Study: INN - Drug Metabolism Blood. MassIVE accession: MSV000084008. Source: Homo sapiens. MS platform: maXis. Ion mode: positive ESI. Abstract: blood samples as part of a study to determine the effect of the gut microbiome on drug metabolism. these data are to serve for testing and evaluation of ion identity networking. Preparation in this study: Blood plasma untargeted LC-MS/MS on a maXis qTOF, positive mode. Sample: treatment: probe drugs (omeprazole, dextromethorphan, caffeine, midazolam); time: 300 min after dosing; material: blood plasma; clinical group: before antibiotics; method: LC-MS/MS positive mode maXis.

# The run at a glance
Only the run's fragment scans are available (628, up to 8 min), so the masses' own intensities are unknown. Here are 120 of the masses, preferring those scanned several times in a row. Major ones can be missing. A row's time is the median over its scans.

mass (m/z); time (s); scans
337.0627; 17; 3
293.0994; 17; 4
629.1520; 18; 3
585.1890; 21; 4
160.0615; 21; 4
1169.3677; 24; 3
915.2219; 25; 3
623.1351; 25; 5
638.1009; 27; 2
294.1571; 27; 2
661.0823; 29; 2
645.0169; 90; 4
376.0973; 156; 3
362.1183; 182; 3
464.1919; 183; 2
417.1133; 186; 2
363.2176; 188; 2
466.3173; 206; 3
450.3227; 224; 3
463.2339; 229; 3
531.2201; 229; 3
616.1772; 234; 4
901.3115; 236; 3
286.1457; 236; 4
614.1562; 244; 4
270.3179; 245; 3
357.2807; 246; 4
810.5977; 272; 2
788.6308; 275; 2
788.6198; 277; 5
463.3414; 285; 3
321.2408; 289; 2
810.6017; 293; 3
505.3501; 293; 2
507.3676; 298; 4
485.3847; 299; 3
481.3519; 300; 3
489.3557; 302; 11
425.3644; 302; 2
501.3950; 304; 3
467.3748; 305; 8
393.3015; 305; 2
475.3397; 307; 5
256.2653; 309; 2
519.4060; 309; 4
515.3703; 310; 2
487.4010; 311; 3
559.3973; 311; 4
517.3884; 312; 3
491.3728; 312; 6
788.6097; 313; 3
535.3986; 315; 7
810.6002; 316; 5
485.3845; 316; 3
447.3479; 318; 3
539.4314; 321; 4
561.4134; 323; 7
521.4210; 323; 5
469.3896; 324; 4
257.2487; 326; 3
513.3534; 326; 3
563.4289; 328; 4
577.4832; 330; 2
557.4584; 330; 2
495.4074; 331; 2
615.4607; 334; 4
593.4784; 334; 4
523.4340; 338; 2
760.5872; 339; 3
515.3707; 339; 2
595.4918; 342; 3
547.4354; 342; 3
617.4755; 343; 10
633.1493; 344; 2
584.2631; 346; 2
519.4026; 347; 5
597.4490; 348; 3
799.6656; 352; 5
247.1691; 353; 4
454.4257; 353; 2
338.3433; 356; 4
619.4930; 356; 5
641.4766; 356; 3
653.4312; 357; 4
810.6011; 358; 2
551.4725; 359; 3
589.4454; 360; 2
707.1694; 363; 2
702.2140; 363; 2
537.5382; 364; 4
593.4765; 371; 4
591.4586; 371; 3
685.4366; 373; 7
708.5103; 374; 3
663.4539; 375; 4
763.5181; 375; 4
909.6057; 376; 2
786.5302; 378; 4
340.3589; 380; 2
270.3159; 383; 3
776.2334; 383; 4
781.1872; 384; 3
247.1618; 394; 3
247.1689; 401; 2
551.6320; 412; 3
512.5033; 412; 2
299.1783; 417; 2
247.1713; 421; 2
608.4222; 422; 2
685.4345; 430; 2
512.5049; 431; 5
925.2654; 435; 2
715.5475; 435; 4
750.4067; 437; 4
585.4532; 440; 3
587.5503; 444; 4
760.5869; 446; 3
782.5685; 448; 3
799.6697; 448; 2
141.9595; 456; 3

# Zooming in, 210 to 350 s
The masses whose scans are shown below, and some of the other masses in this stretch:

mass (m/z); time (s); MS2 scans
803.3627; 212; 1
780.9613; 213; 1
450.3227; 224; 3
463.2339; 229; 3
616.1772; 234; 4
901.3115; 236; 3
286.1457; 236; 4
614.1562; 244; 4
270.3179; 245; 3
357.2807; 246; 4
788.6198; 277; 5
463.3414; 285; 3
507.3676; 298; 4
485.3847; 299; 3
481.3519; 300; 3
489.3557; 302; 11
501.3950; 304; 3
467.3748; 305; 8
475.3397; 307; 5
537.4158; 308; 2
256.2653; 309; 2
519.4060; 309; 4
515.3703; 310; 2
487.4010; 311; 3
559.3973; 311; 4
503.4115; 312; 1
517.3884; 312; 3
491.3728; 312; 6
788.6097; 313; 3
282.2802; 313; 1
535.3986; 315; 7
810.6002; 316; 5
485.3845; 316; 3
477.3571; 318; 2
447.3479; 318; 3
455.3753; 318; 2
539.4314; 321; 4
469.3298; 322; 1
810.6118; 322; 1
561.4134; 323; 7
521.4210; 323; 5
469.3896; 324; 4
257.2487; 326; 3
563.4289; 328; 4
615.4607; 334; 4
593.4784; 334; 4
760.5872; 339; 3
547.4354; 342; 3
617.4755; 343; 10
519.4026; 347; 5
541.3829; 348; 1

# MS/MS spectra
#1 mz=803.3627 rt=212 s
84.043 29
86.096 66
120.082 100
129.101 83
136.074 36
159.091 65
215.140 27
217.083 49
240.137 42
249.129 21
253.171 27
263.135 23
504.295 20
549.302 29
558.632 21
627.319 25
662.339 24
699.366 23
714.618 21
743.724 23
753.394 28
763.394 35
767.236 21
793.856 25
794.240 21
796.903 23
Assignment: Neutral losses: C2H8NO4P to 662.339. Low-mass fragments fit 86.096 C5H12N+. Commonly read as 86.096 (leucine or isoleucine immonium), though other structures fit. No confident formula. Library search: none.

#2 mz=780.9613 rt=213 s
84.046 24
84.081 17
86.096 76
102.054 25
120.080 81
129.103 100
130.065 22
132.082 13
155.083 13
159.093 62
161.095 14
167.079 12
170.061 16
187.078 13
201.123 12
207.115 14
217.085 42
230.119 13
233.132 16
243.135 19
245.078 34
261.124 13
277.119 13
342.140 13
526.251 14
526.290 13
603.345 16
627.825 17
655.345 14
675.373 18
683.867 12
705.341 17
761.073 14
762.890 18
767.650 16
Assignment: Low-mass fragments fit 102.054 C4H8NO2+, 86.096 C5H12N+, 84.081 C5H10N+, 84.046 C4H6NO+. Commonly read as 86.096 (leucine or isoleucine immonium), 84.081 (lysine or pipecolate immonium), 84.046 (glutamate or glutamine fragment), though other structures fit. No confident formula. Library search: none.

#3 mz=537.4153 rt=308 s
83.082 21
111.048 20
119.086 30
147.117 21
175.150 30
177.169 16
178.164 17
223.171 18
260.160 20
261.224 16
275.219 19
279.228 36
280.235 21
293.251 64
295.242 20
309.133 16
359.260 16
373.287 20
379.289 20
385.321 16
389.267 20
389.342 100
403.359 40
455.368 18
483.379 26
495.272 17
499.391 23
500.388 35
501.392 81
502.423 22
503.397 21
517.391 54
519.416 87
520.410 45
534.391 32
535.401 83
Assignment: Best ion formula, uncertain: C32H57O6+.
Annotated peaks: 119.086: C9H11+; 147.117: C11H15+; 175.150: C13H19+; 223.171: C14H23O2+; 261.224: C18H29O+; 275.219: C15H31O4+; 293.251: C19H33O2+; 295.242: C22H31+; 379.289: C23H39O4+; 389.342: C26H45O2+; 403.359: C27H47O2+; 455.368: C27H51O5+ (loss of C5H6O); 483.379: C32H51O3+ (loss of 3 H2O); 501.392: C32H53O4+ (loss of 2 H2O)

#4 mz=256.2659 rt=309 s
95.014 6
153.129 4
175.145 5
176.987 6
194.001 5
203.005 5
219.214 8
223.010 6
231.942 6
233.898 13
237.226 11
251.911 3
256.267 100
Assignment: Best ion formula, uncertain: C16H34NO+. A better scan would help confirm this.

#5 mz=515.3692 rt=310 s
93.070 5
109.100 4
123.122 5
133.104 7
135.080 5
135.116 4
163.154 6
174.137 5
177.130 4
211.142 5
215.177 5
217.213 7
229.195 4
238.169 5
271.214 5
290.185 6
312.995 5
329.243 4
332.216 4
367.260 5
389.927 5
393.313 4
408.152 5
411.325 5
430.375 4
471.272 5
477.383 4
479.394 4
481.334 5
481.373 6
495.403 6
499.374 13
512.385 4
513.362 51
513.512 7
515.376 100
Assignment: Best ion formula, uncertain: C30H52NaO5+. Another ion of the same compound would help confirm this.

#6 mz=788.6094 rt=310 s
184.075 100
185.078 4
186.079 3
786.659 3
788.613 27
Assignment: Likely formula C44H86NO8P ([M+H]+, ion C44H87NO8P+). A better scan would help confirm this.

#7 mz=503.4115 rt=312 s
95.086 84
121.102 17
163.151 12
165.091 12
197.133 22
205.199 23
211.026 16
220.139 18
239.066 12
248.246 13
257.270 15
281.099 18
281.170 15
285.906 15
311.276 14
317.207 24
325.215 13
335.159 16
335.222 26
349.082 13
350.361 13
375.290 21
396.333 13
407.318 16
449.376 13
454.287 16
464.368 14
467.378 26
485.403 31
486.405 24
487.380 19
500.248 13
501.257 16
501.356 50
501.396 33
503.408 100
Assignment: Composition C32H55O4+; not identified further. A better scan would help confirm this.

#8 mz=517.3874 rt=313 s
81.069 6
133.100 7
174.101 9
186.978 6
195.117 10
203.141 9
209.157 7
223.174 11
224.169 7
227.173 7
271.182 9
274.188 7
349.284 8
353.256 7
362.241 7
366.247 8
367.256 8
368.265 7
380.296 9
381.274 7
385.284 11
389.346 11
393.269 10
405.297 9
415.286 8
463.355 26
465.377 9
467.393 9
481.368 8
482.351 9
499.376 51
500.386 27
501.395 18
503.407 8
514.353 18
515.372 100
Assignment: Best ion formula, uncertain: C32H53O5+. A better scan would help confirm this.

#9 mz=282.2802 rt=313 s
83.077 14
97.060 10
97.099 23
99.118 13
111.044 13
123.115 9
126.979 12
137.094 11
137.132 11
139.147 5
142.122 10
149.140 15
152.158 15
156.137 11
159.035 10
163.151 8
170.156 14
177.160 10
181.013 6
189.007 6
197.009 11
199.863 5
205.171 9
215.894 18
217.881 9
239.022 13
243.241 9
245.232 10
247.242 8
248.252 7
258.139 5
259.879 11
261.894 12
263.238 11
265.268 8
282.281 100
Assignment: Best ion formula, uncertain: C18H36NO+. A better scan would help confirm this. Some main peaks are unassigned, so the spectrum may be mixed.

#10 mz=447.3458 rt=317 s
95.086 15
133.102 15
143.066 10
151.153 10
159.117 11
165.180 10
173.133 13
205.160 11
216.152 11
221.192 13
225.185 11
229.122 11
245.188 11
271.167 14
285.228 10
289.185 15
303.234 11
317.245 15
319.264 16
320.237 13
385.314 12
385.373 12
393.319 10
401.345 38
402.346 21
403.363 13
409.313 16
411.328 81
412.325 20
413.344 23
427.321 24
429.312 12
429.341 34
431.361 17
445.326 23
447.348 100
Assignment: Best ion formula, uncertain: C28H47O4+.
Annotated peaks: 95.086: C7H11+; 133.102: C10H13+; 159.117: C12H15+; 173.133: C13H17+; 205.160: C14H21O+; 221.192: C15H25O+; 225.185: C14H25O2+; 229.122: C15H17O2+; 245.188: C17H25O+; 303.234: C20H31O2+; 317.245: C21H33O2+; 319.264: C21H35O2+; 385.314: C26H41O2+ (loss of C2H6O2); 393.319: C28H41O+ (loss of 3 H2O); 401.345: C27H45O2+ (loss of CH2O2); 411.328: C28H43O2+ (loss of 2 H2O); 429.341: C28H45O3+ (loss of H2O); 447.348: C28H47O4+ (precursor)

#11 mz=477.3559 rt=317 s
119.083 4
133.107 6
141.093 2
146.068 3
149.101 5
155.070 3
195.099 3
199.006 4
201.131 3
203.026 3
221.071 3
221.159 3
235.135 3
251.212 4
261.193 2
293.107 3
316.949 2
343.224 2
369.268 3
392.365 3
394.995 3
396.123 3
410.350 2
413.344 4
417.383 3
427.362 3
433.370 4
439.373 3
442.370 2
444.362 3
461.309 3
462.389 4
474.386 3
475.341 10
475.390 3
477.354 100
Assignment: Best ion formula, uncertain: C29H49O5+. A better scan would help confirm this.

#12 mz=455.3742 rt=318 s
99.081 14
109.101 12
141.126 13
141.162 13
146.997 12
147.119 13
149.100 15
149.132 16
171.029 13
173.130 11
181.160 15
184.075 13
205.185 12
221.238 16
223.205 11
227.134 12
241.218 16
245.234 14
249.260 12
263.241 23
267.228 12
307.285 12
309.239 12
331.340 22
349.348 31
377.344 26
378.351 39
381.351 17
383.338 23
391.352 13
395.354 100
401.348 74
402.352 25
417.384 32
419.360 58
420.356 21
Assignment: Composition C27H51O5+; not identified further. A better scan would help confirm this.

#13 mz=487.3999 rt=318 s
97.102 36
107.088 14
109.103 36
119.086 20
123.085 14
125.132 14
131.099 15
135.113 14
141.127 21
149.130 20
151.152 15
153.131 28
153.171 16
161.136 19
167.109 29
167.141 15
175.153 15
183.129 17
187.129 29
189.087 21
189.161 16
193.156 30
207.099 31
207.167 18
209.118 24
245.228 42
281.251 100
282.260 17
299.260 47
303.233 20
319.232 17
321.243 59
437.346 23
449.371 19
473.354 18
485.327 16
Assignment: Composition C28H55O6+; not identified further. A better scan would help confirm this. Some main peaks are unassigned, so the spectrum may be mixed.

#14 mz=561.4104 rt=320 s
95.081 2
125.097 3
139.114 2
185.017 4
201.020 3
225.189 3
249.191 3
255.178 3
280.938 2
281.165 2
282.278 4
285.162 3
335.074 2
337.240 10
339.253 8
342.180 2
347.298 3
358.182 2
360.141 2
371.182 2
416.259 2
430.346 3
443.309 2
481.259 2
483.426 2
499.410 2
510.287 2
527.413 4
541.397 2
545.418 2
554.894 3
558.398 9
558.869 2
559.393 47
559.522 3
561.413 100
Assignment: Best ion formula, uncertain: C32H58NaO6+. A better scan would help confirm this.

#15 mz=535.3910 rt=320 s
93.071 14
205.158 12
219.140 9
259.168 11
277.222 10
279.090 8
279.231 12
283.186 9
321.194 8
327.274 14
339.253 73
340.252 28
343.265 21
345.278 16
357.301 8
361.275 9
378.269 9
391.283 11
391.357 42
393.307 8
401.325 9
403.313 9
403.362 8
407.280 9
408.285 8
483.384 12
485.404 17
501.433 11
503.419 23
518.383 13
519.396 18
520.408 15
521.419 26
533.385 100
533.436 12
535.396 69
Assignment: Low-mass fragments fit 93.071 C7H9+. No confident formula. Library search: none.

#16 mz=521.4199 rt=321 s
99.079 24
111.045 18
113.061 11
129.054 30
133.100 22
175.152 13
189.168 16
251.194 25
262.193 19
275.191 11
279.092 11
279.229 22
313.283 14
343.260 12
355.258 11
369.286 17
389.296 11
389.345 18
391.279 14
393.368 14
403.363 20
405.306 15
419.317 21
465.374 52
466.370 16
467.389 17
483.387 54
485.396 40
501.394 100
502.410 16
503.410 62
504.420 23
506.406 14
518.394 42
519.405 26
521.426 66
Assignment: Best ion formula, uncertain: C32H57O5+. A better scan would help confirm this.

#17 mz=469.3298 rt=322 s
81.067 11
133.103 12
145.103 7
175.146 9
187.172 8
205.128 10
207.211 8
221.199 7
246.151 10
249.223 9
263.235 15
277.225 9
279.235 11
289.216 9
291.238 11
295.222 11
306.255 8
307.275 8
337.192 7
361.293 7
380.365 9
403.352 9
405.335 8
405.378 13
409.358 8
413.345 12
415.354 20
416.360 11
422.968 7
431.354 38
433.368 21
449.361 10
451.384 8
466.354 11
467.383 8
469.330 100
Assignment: Best ion formula, uncertain: C28H46NaO4+. Another ion of the same compound would help confirm this.

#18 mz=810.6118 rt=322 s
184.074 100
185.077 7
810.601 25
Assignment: Likely formula C46H84NO8P ([M+H]+, ion C46H85NO8P+). Class: Glycerophospholipids. A better scan would help confirm this.

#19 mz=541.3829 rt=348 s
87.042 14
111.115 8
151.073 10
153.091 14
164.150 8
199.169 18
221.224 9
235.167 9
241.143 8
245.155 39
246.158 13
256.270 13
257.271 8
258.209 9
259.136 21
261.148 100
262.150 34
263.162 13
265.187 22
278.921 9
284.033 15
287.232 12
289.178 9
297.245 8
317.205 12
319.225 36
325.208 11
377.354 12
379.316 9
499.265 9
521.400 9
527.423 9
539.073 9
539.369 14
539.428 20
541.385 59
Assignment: Formula candidates: C29H53N2O7+ 0.32. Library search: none.

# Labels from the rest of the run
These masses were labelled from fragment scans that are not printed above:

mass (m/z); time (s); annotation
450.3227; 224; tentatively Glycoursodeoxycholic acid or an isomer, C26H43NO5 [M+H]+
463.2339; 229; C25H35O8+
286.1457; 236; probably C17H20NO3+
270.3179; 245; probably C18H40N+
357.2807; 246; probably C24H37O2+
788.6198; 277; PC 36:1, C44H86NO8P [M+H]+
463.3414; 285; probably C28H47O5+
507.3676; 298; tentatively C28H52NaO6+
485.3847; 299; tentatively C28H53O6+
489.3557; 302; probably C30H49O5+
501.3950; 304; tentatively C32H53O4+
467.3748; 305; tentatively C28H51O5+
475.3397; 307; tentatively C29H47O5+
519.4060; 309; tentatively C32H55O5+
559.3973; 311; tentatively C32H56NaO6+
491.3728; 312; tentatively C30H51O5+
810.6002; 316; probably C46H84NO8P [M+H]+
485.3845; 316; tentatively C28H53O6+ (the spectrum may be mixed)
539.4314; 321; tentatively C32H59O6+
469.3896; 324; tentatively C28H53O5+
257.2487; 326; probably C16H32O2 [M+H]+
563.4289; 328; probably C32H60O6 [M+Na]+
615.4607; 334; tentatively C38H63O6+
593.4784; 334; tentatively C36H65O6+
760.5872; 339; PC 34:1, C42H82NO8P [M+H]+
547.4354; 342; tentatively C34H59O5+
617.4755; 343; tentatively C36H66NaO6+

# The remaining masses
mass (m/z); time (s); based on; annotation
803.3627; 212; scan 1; unknown
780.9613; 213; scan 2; unknown
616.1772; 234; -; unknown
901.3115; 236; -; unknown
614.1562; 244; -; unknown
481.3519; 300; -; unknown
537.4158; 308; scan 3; tentatively C32H57O6+
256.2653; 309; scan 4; tentatively C16H34NO+
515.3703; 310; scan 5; tentatively C30H52NaO5+
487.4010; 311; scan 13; probably C28H55O6+ (the spectrum may be mixed)
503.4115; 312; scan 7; probably C32H55O4+
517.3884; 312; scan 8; tentatively C32H53O5+
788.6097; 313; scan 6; probably C44H86NO8P [M+H]+
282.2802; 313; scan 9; tentatively C18H36NO+ (the spectrum may be mixed)
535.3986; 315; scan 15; unknown
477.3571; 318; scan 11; tentatively C29H49O5+
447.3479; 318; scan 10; tentatively C28H47O4+
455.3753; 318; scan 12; probably C27H51O5+
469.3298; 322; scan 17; tentatively C28H46NaO4+
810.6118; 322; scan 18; probably C46H84NO8P [M+H]+
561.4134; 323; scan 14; tentatively C32H58NaO6+
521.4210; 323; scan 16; tentatively C32H57O5+
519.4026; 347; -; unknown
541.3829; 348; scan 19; unknown